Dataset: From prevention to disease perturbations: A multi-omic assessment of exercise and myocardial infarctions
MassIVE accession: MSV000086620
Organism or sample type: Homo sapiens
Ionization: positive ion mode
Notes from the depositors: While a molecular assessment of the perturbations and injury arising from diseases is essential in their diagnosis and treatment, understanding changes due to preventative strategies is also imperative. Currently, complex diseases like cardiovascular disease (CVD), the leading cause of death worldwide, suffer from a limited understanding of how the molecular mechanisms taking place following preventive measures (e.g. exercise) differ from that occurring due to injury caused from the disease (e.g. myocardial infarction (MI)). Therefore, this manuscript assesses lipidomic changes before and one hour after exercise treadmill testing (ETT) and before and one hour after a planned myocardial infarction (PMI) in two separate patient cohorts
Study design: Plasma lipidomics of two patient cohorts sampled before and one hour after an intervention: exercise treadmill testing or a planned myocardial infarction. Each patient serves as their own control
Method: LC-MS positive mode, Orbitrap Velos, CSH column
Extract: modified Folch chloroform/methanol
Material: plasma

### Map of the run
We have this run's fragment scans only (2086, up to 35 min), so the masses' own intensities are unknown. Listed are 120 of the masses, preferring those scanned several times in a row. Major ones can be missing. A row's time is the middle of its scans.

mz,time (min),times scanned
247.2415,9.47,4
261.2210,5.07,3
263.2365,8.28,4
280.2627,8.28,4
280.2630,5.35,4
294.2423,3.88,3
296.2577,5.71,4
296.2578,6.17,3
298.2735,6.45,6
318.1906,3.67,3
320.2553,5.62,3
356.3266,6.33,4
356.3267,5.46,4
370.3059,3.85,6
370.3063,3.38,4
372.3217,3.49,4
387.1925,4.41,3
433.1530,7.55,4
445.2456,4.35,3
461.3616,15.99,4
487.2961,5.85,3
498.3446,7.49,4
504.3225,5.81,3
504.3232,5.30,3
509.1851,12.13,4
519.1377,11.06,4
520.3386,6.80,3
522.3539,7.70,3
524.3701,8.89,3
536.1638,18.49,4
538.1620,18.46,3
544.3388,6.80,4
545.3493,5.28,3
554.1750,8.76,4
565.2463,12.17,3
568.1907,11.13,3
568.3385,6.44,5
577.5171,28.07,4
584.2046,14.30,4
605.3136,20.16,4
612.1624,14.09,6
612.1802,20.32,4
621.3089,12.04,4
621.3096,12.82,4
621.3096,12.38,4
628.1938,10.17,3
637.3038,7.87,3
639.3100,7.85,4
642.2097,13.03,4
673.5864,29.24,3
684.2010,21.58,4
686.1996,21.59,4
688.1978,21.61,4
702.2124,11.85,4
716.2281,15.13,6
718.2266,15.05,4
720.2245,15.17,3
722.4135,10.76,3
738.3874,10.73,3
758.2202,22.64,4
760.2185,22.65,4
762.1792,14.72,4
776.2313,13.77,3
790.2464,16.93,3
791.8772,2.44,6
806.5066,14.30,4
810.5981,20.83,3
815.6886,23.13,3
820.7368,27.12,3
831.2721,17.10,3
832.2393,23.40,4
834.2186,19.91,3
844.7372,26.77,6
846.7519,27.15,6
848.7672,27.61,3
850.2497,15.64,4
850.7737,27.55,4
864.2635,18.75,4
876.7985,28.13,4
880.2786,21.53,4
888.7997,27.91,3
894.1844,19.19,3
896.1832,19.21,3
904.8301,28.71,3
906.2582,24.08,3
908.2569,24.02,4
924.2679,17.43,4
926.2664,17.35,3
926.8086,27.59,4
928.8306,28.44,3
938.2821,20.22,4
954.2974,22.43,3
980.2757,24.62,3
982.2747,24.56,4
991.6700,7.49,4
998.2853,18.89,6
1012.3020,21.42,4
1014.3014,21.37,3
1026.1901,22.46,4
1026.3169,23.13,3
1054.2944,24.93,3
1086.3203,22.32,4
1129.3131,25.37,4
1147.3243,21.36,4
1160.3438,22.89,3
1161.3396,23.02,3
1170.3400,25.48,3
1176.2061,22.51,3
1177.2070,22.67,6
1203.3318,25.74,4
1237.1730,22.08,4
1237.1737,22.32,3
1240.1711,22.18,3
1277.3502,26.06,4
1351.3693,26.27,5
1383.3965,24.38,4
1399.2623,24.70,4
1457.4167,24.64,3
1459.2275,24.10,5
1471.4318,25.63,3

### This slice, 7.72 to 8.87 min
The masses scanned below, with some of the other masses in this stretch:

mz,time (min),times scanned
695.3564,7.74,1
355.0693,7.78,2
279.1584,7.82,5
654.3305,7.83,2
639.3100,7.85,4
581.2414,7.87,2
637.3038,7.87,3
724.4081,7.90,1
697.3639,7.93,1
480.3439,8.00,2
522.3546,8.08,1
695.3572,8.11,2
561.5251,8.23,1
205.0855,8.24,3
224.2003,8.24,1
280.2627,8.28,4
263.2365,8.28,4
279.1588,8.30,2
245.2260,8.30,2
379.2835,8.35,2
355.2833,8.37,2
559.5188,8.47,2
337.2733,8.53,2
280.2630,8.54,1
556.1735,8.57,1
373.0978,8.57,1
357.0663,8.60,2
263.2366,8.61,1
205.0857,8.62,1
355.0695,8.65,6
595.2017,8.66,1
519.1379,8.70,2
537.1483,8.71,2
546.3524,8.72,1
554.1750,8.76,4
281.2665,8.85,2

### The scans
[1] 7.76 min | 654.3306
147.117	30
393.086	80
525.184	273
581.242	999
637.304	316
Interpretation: Ion formula probably C33H54NO8P2+.
Chance of each structure for C33H50O8P2 [M+NH4]+:
- CC(C)(C)c1ccc(OP2(=O)OCC3(CO2)COP(=O)(Oc2ccc(C(C)(C)C)cc2C(C)(C)C)OC3)c(C(C)(C)C)c1 (33%)
- none of these (67%)

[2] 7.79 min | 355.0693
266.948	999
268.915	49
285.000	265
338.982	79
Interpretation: Reads as siloxane background ion. A better scan would help confirm this.

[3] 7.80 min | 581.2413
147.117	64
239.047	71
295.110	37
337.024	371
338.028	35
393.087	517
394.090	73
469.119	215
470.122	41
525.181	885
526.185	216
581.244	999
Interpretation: Losses from the precursor: C4H8 to 525.181. Small ions: 147.117 C11H15+.

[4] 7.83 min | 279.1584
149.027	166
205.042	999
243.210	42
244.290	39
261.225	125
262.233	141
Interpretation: Ion formula probably C16H23O4+. Some main peaks are unassigned, so the spectrum may be mixed.

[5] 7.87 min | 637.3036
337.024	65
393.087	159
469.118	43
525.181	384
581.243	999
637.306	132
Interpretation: Formula candidates: C29H49O15+, score 0.42; C33H51O8P2+, score 0.31. Losses from the precursor: C4H8 to 581.243.

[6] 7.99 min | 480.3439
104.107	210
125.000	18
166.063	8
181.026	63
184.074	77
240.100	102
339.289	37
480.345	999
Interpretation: C24H51NO6P+; most likely C24H50NO6P as [M+H]+. No structure assigned. Class: Glycerophospholipids.

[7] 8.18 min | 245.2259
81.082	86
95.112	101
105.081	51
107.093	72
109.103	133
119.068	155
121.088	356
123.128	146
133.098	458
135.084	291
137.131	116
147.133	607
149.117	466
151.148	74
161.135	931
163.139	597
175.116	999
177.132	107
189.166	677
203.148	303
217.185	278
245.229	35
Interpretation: Ion formula C18H29+; adduct and structure open. May be an in-source fragment. Some main peaks are unassigned, so the spectrum may be mixed.

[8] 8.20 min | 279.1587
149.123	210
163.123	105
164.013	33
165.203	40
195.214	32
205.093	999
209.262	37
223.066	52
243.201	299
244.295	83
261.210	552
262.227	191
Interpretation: Ion formula probably C16H23O4+. A better scan would help confirm this. Some main peaks are unassigned, so the spectrum may be mixed.

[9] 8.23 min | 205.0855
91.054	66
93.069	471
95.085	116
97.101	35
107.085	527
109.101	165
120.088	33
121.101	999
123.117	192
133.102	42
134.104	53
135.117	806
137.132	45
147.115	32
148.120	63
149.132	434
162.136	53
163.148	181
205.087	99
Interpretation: Ion formula C12H13O3+; adduct and structure open.

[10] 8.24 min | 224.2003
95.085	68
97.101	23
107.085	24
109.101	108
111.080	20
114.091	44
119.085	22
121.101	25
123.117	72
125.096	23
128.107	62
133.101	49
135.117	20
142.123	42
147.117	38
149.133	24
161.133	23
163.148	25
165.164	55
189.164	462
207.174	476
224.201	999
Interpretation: A weak lead: FA 14:2 amide, C14H25NO, [M+H]+.

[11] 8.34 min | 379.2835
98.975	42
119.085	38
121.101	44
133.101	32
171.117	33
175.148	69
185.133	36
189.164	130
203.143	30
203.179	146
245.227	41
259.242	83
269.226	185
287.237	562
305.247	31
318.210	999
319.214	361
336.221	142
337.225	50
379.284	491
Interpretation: Ion formula C23H39O4+; adduct and structure open.

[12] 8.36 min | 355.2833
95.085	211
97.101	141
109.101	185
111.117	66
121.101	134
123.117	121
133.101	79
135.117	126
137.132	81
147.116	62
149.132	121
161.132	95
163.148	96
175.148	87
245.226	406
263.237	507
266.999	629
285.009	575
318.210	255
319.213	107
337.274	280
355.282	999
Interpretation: Ion formula C21H39O4+; adduct and structure open.

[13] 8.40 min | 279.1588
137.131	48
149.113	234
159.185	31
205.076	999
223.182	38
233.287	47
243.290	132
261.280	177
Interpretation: Ion formula probably C16H23O4+. A better scan would help confirm this. Some main peaks are unassigned, so the spectrum may be mixed.

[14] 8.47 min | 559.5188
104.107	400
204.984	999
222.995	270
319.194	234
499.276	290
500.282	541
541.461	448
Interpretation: Ion formula probably C36H67N2O2+. A better scan would help confirm this.

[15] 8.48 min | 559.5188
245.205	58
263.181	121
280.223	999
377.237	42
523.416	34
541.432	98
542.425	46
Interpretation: Ion formula probably C36H67N2O2+. A better scan would help confirm this.

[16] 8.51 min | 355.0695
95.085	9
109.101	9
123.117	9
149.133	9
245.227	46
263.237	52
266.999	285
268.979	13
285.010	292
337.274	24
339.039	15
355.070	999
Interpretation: Reads as siloxane background ion. A better scan would help confirm this.

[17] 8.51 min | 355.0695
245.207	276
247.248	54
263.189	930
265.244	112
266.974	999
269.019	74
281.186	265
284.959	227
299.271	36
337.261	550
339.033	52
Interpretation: Reads as siloxane background ion. A better scan would help confirm this.

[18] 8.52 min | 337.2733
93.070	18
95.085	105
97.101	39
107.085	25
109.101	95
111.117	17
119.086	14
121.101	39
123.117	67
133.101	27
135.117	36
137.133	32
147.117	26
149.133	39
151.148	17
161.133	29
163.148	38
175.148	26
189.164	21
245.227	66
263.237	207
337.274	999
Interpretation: Probably MG 18:2, C21H38O4, as [M+H-H2O]+.

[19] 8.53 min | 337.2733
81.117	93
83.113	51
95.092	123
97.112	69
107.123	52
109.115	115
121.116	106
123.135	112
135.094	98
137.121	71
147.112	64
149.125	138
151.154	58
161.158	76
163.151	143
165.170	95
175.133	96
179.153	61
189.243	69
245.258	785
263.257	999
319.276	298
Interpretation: Ion formula probably C21H37O3+. A better scan would help confirm this. Some main peaks are unassigned, so the spectrum may be mixed.

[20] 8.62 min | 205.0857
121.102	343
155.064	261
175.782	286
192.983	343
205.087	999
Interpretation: Ion formula C12H13O3+; adduct and structure open. A better scan would help confirm this.

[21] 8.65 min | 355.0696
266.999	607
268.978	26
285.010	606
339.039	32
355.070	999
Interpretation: Reads as siloxane background ion.

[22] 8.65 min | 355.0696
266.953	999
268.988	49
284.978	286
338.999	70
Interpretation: Reads as siloxane background ion. A better scan would help confirm this.

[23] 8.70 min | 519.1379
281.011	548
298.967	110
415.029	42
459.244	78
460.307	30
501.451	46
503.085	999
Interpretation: Reads as siloxane background ion. A better scan would help confirm this.

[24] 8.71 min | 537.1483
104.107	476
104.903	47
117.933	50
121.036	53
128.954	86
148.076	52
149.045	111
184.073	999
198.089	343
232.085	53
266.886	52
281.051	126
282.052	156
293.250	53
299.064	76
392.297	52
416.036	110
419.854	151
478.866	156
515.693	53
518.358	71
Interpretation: Small ions: 149.045 C5H9O5+, 104.107 C5H14NO+. Often a marker: 104.107 (choline); isomers are possible.

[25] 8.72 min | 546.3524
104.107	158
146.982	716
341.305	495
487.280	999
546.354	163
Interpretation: A weak lead: LPC 18:0, C26H54NO7P, [M+Na]+.

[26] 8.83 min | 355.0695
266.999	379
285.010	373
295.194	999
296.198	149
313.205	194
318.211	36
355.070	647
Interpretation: Reads as siloxane background ion.

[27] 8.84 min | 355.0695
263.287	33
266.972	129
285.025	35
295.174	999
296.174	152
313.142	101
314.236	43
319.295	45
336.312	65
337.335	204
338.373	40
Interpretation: Reads as siloxane background ion. A better scan would help confirm this.

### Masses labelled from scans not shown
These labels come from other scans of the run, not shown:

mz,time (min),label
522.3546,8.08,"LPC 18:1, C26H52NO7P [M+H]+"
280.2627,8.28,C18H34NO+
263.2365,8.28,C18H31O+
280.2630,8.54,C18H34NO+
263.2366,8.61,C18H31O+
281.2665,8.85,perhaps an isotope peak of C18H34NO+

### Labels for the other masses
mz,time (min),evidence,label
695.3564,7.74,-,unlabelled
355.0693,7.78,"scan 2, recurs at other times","probably a siloxane background ion (perhaps background, or a peak's tail)"
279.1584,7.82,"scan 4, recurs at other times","tentatively C16H23O4+ (the spectrum may be mixed) (perhaps background, or a peak's tail)"
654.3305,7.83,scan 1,tentatively C33H54NO8P2+
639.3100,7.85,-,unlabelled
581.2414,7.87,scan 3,unlabelled
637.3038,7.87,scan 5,unlabelled
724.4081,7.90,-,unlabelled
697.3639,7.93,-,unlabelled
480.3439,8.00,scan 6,probably C24H50NO6P [M+H]+
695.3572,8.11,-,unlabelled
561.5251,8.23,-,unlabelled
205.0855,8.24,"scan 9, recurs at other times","C12H13O3+ (perhaps background, or a peak's tail)"
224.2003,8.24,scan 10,"tentatively FA 14:2 amide, C14H25NO [M+H]+"
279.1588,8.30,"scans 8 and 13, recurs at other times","tentatively C16H23O4+ (the spectrum may be mixed) (perhaps background, or a peak's tail)"
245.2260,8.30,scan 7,probably C18H29+ (the spectrum may be mixed)
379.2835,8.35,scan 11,probably C23H39O4+
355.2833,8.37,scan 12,C21H39O4+
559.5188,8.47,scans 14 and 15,tentatively C36H67N2O2+
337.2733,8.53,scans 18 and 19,"likely MG 18:2, C21H38O4 [M+H-H2O]+"
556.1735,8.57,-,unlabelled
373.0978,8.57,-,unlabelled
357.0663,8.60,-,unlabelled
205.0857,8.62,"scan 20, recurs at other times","probably C12H13O3+ (perhaps background, or a peak's tail)"
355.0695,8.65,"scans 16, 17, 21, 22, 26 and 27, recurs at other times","probably a siloxane background ion (perhaps background, or a peak's tail)"
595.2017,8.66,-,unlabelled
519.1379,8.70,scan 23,probably a siloxane background ion
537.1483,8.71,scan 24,unlabelled
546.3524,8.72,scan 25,"tentatively LPC 18:0, C26H54NO7P [M+Na]+"
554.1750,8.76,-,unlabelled